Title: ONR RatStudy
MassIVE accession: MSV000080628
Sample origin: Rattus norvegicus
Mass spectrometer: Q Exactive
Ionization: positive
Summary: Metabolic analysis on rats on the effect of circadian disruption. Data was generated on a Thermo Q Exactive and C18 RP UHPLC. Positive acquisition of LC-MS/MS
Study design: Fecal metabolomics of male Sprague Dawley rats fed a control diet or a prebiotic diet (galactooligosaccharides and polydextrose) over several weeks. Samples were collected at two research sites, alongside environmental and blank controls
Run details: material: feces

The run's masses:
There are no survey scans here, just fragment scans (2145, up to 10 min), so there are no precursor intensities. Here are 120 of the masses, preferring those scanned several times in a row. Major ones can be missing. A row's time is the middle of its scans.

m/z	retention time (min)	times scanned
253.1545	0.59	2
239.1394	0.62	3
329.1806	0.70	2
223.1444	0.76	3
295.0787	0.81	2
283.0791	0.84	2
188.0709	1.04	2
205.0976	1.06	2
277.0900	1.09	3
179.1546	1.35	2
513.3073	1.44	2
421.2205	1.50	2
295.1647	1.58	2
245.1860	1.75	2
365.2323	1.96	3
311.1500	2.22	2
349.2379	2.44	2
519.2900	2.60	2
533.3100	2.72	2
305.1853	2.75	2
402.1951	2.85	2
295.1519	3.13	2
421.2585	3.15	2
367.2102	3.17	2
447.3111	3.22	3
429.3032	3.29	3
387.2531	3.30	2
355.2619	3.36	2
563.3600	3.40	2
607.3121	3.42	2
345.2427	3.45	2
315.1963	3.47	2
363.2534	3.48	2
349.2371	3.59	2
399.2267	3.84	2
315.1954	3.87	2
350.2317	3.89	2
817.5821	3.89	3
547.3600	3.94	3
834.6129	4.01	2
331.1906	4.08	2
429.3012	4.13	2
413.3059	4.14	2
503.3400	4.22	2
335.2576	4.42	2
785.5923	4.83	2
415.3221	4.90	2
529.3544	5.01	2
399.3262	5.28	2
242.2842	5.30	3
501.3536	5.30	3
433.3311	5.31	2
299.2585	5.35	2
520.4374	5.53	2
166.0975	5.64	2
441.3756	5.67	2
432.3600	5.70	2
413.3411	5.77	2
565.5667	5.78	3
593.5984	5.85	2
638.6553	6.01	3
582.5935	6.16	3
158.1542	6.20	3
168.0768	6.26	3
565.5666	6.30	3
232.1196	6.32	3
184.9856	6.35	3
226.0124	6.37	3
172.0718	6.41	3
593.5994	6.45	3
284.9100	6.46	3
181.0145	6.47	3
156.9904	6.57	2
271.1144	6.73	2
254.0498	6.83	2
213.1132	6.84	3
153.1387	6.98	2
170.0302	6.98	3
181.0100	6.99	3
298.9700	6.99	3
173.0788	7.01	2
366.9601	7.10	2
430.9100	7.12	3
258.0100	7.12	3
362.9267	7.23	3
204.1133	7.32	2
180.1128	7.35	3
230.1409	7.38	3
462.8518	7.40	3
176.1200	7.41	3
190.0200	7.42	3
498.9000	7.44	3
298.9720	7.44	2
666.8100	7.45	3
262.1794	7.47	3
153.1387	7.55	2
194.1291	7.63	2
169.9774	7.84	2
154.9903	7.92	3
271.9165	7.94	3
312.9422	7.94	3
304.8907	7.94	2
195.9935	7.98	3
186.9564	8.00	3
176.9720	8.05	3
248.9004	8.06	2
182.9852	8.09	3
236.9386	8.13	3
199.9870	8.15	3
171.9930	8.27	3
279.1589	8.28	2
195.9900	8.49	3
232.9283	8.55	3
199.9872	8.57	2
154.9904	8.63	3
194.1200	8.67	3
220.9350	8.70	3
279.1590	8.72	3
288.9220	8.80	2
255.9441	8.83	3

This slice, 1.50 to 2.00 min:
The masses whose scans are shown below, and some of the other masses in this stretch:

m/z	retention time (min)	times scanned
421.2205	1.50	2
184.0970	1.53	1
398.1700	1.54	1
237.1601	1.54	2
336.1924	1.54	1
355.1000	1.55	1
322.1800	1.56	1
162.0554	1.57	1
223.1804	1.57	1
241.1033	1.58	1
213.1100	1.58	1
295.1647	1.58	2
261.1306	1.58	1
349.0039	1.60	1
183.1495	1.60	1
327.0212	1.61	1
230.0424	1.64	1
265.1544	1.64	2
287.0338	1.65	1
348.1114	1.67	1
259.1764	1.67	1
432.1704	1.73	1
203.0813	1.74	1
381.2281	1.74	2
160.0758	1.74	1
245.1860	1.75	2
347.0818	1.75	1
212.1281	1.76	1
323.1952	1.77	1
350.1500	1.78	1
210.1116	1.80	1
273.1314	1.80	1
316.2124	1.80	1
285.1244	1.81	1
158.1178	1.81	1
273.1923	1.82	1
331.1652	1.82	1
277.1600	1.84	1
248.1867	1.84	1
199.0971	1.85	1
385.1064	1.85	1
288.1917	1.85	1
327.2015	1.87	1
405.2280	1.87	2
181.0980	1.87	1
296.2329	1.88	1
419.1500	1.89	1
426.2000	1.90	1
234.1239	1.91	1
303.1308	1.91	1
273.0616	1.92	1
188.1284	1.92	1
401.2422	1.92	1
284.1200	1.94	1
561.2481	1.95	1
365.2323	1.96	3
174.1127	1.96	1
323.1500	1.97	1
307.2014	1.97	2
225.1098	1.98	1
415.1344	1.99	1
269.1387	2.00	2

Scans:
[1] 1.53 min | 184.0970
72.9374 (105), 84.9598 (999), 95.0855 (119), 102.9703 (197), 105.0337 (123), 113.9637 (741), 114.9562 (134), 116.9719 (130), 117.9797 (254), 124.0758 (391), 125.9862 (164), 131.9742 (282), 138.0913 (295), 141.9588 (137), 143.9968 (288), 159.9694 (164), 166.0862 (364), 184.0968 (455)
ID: Composition C9H14NO3+; not identified further. A better scan would help confirm this. Much of the strong signal is not assigned to this ion.

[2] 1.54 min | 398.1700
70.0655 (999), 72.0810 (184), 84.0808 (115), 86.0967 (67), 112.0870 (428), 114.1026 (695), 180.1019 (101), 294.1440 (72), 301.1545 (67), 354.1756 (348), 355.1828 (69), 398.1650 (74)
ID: Fragments with one fitting formula: 86.0967 C5H12N+, 84.0808 C5H10N+, 72.0810 C4H10N+, 70.0655 C4H8N+.

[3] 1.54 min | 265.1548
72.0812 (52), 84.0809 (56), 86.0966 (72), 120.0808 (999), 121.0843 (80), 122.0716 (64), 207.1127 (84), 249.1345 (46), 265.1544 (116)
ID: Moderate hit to Phenylalanylvaline, CC(C)C(NC(=O)C(N)Cc1ccccc1)C(=O)O; C14H20N2O3 as [M+H]+. The formula is firmer than the structure. Class: Organic acids and derivatives / Carboxylic acids and derivatives.
Assigned peaks: 265.1544 = precursor | 120.0808 = C8H10N+ (loss of C6H11NO3) | 86.0966 = C5H12N+ (loss of C9H9NO3) | 84.0809 = C5H10N+ (loss of C9H11NO3) | 72.0812 = C4H10N+ (loss of C10H11NO3)

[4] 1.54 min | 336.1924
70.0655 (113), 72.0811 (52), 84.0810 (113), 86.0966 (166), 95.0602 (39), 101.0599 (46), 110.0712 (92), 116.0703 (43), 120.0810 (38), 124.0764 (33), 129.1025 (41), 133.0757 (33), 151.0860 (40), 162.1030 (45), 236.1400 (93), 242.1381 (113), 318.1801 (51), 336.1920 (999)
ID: Tentative composition C17H26N3O4+.
Assigned peaks: 336.1920 = precursor | 318.1801 = C17H24N3O3+ (loss of H2O) | 242.1381 = C12H20NO4+ (loss of C5H6N2) | 236.1400 = C12H18N3O2+ (loss of C5H8O2) | 162.1030 = C9H12N3+ (loss of C8H14O4) | 151.0860 = C8H11N2O+ (loss of C9H15NO3) | 133.0757 = C8H9N2+ | 129.1025 = C6H13N2O+ | 124.0764 = C7H10NO+ | 120.0810 = C8H10N+ | 116.0703 = C5H10NO2+ | 110.0712 = C5H8N3+ | 101.0599 = C5H9O2+ | 95.0602 = C5H7N2+ | 86.0966 = C5H12N+ | 84.0810 = C5H10N+ | 72.0811 = C4H10N+ | 70.0655 = C4H8N+

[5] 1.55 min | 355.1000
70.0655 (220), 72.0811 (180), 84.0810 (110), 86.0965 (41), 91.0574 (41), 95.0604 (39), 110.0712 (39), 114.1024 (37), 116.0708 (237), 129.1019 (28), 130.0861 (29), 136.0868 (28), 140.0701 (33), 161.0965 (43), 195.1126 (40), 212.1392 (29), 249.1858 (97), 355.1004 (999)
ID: Ranked ion formulas (unconfirmed): C12H15N6O7+ 0.18. Fragments with one fitting formula: 116.0708 C5H10NO2+, 114.1024 C5H12N3+, 95.0604 C5H7N2+, 86.0965 C5H12N+, 84.0810 C5H10N+, 72.0811 C4H10N+, 70.0655 C4H8N+.

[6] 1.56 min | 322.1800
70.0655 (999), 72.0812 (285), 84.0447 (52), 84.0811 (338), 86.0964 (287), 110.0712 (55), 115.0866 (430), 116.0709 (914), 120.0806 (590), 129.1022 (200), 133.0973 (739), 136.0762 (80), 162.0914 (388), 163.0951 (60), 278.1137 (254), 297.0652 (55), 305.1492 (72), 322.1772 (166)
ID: Ranked ion formulas (unconfirmed): C13H28N3O4S+ 0.21. Fragments with one fitting formula: 136.0762 C8H10NO+, 133.0973 C5H13N2O2+, 120.0806 C8H10N+, 116.0709 C5H10NO2+, 115.0866 C5H11N2O+, 86.0964 C5H12N+, 84.0811 C5H10N+, 84.0447 C4H6NO+, 72.0812 C4H10N+, 70.0655 C4H8N+.

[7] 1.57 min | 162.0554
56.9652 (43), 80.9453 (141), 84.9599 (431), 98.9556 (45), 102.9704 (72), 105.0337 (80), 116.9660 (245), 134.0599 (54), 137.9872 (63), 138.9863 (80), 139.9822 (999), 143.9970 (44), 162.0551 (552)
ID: Likely magnesium adduct ion: MgC3H12N3OS+.

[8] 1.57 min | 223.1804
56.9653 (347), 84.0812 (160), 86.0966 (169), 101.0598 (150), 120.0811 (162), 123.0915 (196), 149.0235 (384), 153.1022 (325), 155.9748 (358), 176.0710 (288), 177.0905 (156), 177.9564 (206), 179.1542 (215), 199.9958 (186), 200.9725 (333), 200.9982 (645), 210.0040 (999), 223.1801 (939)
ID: Tentative composition C13H23N2O+. This spectrum alone may not be enough to confirm it. Much of the strong signal is not assigned to this ion.

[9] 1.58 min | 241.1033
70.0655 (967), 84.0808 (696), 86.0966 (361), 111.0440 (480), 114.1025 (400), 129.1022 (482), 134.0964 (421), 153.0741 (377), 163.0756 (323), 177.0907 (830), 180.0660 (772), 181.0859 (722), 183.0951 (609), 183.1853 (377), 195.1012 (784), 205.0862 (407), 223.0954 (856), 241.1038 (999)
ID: No annotation.

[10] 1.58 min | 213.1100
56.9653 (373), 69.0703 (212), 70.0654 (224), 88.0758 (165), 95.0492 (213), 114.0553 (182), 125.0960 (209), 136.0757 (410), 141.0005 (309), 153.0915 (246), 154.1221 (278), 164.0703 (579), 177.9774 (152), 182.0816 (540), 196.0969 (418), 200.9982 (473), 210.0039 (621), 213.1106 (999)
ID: Fragments with one fitting formula: 88.0758 C4H10NO+, 70.0654 C4H8N+, 69.0703 C5H9+.

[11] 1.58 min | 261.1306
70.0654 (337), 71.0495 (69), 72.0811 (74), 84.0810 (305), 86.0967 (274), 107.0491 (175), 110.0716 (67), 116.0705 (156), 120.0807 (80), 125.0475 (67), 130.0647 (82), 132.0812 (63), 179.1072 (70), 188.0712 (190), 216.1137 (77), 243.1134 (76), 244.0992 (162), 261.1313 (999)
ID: Fragments with one fitting formula: 120.0807 C8H10N+, 116.0705 C5H10NO2+, 86.0967 C5H12N+, 84.0810 C5H10N+, 71.0495 C4H7O+, 70.0654 C4H8N+.

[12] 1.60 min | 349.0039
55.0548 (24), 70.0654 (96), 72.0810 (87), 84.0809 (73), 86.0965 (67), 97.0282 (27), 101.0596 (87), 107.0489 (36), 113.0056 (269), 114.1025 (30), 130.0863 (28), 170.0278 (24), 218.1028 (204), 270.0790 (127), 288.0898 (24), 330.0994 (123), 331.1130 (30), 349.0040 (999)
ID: Tentative composition C11H10N4NaO4S2+. Another ion of the same compound would help confirm this.

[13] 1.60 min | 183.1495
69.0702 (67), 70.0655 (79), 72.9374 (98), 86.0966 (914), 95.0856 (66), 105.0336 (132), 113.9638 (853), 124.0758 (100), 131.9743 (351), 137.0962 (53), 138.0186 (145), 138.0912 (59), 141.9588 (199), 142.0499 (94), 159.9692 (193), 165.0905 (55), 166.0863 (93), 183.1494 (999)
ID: Tentative composition C10H19N2O+. Another ion of the same compound would help confirm this.

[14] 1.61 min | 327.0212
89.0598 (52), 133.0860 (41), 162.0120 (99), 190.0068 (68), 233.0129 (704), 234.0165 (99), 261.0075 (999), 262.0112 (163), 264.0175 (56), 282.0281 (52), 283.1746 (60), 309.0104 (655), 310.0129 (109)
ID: Tentatively Hirudonucleodisulfide b, CSc1c(C(O)CO)sc2nc3[nH]c(=O)[nH]c(=O)c3nc12 (C11H10N4O4S2, [M+H]+). Class: Pteridines and derivatives.
Assigned peaks: 309.0104 = C11H9N4O3S2+ (loss of H2O) | 233.0129 = C9H5N4O2S+ (loss of C2H6O2S) | 162.0120 = C7H4N3S+ (loss of C4H7NO4S)
Structure candidates for C11H10N4O4S2 [M+H]+, most likely first: Hirudonucleodisulfide b, CSc1c(C(O)CO)sc2nc3[nH]c(=O)[nH]c(=O)c3nc12, p=0.68 | something else, p=0.32

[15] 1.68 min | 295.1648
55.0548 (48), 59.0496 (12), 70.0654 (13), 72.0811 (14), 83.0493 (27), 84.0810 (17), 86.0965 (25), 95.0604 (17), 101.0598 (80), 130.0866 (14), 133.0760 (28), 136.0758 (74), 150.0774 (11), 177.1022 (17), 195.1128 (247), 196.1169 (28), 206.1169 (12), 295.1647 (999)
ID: Composition C15H23N2O4+; not identified further.
Assigned peaks: 295.1647 = precursor | 206.1169 = C12H16NO2+ (loss of C3H7NO2) | 195.1128 = C10H15N2O2+ (loss of C5H8O2) | 177.1022 = C10H13N2O+ (loss of C5H10O3) | 136.0758 = C8H10NO+ (loss of C7H13NO3) | 133.0760 = C8H9N2+ (loss of C7H14O4) | 130.0866 = C6H12NO2+ (loss of C9H11NO2) | 101.0598 = C5H9O2+ (loss of C10H14N2O2) | 95.0604 = C5H7N2+ | 86.0965 = C5H12N+ | 84.0810 = C5H10N+ | 83.0493 = C5H7O+ | 72.0811 = C4H10N+ | 70.0654 = C4H8N+ | 59.0496 = C3H7O+ | 55.0548 = C4H7+

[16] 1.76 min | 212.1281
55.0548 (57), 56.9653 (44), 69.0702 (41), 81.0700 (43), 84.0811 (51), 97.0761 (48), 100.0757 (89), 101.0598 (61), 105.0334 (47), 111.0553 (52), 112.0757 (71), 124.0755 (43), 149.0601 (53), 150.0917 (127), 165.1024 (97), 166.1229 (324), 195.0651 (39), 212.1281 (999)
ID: Likely formula C11H17NO3 ([M+H]+, ion C11H18NO3+).
Assigned peaks: 212.1281 = precursor | 166.1229 = C10H16NO+ (loss of CH2O2) | 150.0917 = C9H12NO+ (loss of C2H6O2) | 149.0601 = C9H9O2+ | 124.0755 = C7H10NO+ (loss of C4H8O2) | 112.0757 = C6H10NO+ (loss of C5H8O2) | 105.0334 = C7H5O+ | 101.0598 = C5H9O2+ (loss of C6H9NO) | 100.0757 = C5H10NO+ (loss of C6H8O2) | 84.0811 = C5H10N+ (loss of C6H8O3) | 81.0700 = C6H9+ (loss of C5H9NO3) | 69.0702 = C5H9+ (loss of C6H9NO3) | 55.0548 = C4H7+ (loss of C7H11NO3)

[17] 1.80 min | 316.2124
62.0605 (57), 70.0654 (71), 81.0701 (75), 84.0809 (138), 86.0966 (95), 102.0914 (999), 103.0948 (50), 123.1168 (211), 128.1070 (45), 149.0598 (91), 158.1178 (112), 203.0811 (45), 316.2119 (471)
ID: Likely formula C16H29NO5 ([M+H]+, ion C16H30NO5+). Class: Fatty Acyls.
Assigned peaks: 316.2119 = precursor | 158.1178 = C8H16NO2+ (loss of C8H14O3) | 149.0598 = C9H9O2+ | 128.1070 = C7H14NO+ (loss of C9H16O4) | 123.1168 = C9H15+ (loss of C7H15NO5) | 102.0914 = C5H12NO+ | 86.0966 = C5H12N+ | 84.0809 = C5H10N+ | 81.0701 = C6H9+ | 70.0654 = C4H8N+ | 62.0605 = C2H8NO+
Structure candidates for C16H29NO5 [M+H]+, most likely first: COC(=O)CCC(=O)OCCN1C(C)(C)CC(O)CC1(C)C, p=0.10 | CC1(C)CC(OC(=O)CCCC(=O)O)CC(C)(C)N1CCO (in silico), p=0.04 | COC(=O)CCC(=O)OC1CC(C)(C)N(CCO)C(C)(C)C1 (in silico), p=0.04 | something else, p=0.82

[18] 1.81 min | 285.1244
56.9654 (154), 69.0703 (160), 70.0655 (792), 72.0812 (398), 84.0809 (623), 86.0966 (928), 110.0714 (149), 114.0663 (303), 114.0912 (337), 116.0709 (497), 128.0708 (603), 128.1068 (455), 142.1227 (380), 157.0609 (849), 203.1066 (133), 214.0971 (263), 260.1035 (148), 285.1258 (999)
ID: Likely Leu-met, CSCCC(NC(=O)C(N)CC(C)C)C(=O)O or a close isomer (C11H22N2O3S, [M+Na]+). Class: Carboxylic acids and derivatives. Another ion of the same compound would help confirm this.
Assigned peaks: 285.1258 = precursor | 157.0609 = C6H9N2O3+ | 142.1227 = C8H16NO+ (loss of C3H6NNaO2S) | 128.1068 = C7H14NO+ (loss of C4H8NNaO2S) | 128.0708 = C6H10NO2+ (loss of C5H12NNaOS) | 116.0709 = C5H10NO2+ (loss of C6H12NNaOS) | 114.0912 = C6H12NO+ (loss of C5H10NNaO2S) | 86.0966 = C5H12N+ (loss of C6H10NNaO3S) | 84.0809 = C5H10N+ | 72.0812 = C4H10N+ | 70.0655 = C4H8N+ | 69.0703 = C5H9+

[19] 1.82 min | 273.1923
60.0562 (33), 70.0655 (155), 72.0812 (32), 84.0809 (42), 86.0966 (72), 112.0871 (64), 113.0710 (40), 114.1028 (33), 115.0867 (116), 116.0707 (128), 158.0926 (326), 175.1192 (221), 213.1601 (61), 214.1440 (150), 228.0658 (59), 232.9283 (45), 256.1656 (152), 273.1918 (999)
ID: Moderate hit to Arg-C6:0, CCCCCC(=O)NC(CCCN=C(N)N)C(=O)O; C12H24N4O3 as [M+H]+. The formula is firmer than the structure.
Assigned peaks: 273.1918 = precursor | 256.1656 = C12H22N3O3+ (loss of NH3) | 214.1440 = C11H20NO3+ (loss of CH5N3) | 213.1601 = C11H21N2O2+ (loss of CH4N2O) | 175.1192 = C6H15N4O2+ (loss of C6H10O) | 158.0926 = C6H12N3O2+ (loss of C6H13NO) | 116.0707 = C5H10NO2+ (loss of C7H15N3O) | 115.0867 = C5H11N2O+ (loss of C7H14N2O2) | 114.1028 = C5H12N3+ (loss of C7H13NO3) | 113.0710 = C5H9N2O+ (loss of C7H16N2O2) | 112.0871 = C5H10N3+ (loss of C7H15NO3) | 72.0812 = C4H10N+ | 70.0655 = C4H8N+

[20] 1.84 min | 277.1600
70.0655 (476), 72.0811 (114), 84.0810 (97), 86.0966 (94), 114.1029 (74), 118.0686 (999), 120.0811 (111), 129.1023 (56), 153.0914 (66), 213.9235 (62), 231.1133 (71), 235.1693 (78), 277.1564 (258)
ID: Tentative composition C12H25N2O3S+. Class: Carboxylic acids and derivatives.
Assigned peaks: 277.1564 = precursor | 153.0914 = C9H13O2+ | 129.1023 = C6H13N2O+ (loss of C6H12O2S) | 120.0811 = C8H10N+ | 118.0686 = C5H12NS+ (loss of C7H13NO3) | 86.0966 = C5H12N+ (loss of C7H13NO3S) | 84.0810 = C5H10N+ (loss of C7H15NO3S) | 72.0811 = C4H10N+ | 70.0655 = C4H8N+

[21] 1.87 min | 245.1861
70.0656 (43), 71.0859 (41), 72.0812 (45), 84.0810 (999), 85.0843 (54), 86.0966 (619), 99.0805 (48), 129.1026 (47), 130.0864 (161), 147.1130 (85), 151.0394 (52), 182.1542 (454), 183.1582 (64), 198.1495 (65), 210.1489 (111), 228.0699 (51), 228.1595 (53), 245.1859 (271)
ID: Likely formula C12H24N2O3 ([M+H]+, ion C12H25N2O3+). Class: Carboxylic acids and derivatives.
Assigned peaks: 245.1859 = precursor | 228.1595 = C12H22NO3+ (loss of NH3) | 210.1489 = C12H20NO2+ (loss of H2O + NH3) | 198.1495 = C11H20NO2+ (loss of CH5NO) | 182.1542 = C11H20NO+ (loss of CH5NO2) | 147.1130 = C6H15N2O2+ (loss of C6H10O) | 130.0864 = C6H12NO2+ (loss of C6H13NO) | 129.1026 = C6H13N2O+ (loss of C6H12O2) | 99.0805 = C6H11O+ (loss of C6H14N2O2) | 86.0966 = C5H12N+ (loss of C7H13NO3) | 84.0810 = C5H10N+ (loss of C7H15NO3) | 72.0812 = C4H10N+ (loss of C8H15NO3) | 71.0859 = C5H11+ (loss of C7H14N2O3) | 70.0656 = C4H8N+ (loss of C8H17NO3)
Structure candidates for C12H24N2O3 [M+H]+, most likely first: 2-amino-6-(hexanoylamino)hexanoic acid, CCCCCC(=O)NCCCCC(N)C(=O)O, p=0.19 | 6-amino-2-(hexanoylamino)hexanoic acid, CCCCCC(=O)NC(CCCCN)C(=O)O, p=0.14 | something else, p=0.67

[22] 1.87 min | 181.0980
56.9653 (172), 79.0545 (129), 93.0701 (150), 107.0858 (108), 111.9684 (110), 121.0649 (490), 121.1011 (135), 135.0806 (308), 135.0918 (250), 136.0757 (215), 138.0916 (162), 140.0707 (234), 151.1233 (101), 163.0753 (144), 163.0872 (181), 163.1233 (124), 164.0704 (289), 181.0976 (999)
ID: Tentative composition C9H13N2O2+.
Assigned peaks: 181.0976 = precursor | 164.0704 = C9H10NO2+ (loss of NH3) | 163.0872 = C9H11N2O+ (loss of H2O) | 140.0707 = C7H10NO2+ (loss of C2H3N) | 138.0916 = C8H12NO+ (loss of HNCO) | 136.0757 = C8H10NO+ (loss of CH3NO) | 135.0918 = C8H11N2+ (loss of CH2O2) | 121.0649 = C8H9O+ (loss of CH4N2O) | 107.0858 = C8H11+ (loss of CH2N2O2) | 93.0701 = C7H9+ (loss of C2H4N2O2) | 79.0545 = C6H7+ (loss of C3H6N2O2)

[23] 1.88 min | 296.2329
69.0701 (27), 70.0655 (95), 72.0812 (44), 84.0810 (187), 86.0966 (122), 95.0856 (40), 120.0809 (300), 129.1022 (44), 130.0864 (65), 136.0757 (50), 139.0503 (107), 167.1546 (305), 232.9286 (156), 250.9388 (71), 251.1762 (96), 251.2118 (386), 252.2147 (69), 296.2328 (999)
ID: Ranked ion formulas (unconfirmed): C16H30N3O2+ 0.20. Losses from the precursor: CH3NO to 251.2118, C2H7N to 251.1762. Fragments with one fitting formula: 167.1546 C10H19N2+, 139.0503 C6H7N2O2+, 120.0809 C8H10N+, 95.0856 C7H11+, 86.0966 C5H12N+, 84.0810 C5H10N+, 72.0812 C4H10N+, 70.0655 C4H8N+, 69.0701 C5H9+.

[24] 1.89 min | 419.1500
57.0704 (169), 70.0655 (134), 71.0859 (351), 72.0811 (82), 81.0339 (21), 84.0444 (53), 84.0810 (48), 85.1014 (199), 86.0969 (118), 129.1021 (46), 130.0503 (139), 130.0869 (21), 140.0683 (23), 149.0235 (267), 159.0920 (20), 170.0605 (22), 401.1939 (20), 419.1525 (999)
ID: Fragments with one fitting formula: 159.0920 C10H11N2+, 130.0869 C6H12NO2+, 130.0503 C5H8NO3+, 86.0969 C5H12N+, 85.1014 C6H13+, 84.0810 C5H10N+, 84.0444 C4H6NO+, 81.0339 C5H5O+, 72.0811 C4H10N+, 71.0859 C5H11+, 70.0655 C4H8N+, 57.0704 C4H9+.

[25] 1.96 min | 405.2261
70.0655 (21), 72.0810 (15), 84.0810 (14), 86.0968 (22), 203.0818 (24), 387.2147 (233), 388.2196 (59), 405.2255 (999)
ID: Losses from the precursor: H2O to 387.2147. Fragments with one fitting formula: 86.0968 C5H12N+, 84.0810 C5H10N+, 72.0810 C4H10N+, 70.0655 C4H8N+.

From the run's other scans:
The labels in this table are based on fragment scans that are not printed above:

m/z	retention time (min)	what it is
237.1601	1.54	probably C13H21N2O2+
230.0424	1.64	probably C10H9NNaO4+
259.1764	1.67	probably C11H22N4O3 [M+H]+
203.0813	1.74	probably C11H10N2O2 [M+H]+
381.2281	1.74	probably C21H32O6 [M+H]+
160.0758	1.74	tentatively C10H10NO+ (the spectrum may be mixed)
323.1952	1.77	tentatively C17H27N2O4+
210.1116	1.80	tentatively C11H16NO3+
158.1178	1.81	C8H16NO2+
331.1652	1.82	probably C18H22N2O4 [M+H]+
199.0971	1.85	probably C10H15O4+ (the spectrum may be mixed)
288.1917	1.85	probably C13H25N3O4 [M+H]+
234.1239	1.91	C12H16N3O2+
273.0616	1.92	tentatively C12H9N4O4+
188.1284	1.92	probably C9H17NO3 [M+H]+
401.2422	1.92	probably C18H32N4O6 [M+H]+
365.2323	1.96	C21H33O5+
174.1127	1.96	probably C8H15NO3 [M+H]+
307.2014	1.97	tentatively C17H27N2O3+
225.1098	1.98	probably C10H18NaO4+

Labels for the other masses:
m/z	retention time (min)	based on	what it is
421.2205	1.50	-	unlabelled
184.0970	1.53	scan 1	probably C9H14NO3+ (the spectrum may be mixed)
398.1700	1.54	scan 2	unlabelled
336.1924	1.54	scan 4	tentatively C17H26N3O4+
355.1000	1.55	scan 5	unlabelled
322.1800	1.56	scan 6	unlabelled
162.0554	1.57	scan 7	probably a magnesium adduct ion
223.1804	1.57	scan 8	tentatively C13H23N2O+ (the spectrum may be mixed)
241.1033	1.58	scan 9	unlabelled
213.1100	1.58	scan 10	unlabelled
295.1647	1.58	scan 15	C15H23N2O4+
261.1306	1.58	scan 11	unlabelled
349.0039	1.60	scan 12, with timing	probably [M+Na]+ of the molecule that gives 327.0212 (tentatively Hirudonucleodisulfide b)
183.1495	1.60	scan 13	tentatively C10H19N2O+
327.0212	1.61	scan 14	tentatively Hirudonucleodisulfide b, C11H10N4O4S2 [M+H]+
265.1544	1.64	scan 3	tentatively Phenylalanylvaline or an isomer, C14H20N2O3 [M+H]+
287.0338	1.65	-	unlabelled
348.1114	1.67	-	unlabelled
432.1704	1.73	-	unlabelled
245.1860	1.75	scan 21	probably C12H24N2O3 [M+H]+
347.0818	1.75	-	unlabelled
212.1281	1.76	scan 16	probably C11H17NO3 [M+H]+
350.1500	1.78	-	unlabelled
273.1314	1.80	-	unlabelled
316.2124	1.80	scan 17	probably C16H29NO5 [M+H]+
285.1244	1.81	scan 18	likely Leu-met or an isomer, C11H22N2O3S [M+Na]+
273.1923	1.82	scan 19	tentatively Arg-C6:0 or an isomer, C12H24N4O3 [M+H]+
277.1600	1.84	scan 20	tentatively C12H25N2O3S+
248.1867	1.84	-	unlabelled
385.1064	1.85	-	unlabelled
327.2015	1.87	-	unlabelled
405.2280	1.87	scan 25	unlabelled
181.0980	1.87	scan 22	tentatively C9H13N2O2+
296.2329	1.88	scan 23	unlabelled
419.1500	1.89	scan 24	unlabelled
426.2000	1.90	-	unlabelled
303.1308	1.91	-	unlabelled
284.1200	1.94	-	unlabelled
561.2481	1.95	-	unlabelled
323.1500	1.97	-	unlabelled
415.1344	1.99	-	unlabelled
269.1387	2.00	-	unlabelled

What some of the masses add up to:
- At 1.61 min, 2 masses probably come from one molecule, tentatively Hirudonucleodisulfide b (C11H10N4O4S2): 327.0212 [M+H]+ and 349.0039 [M+Na]+.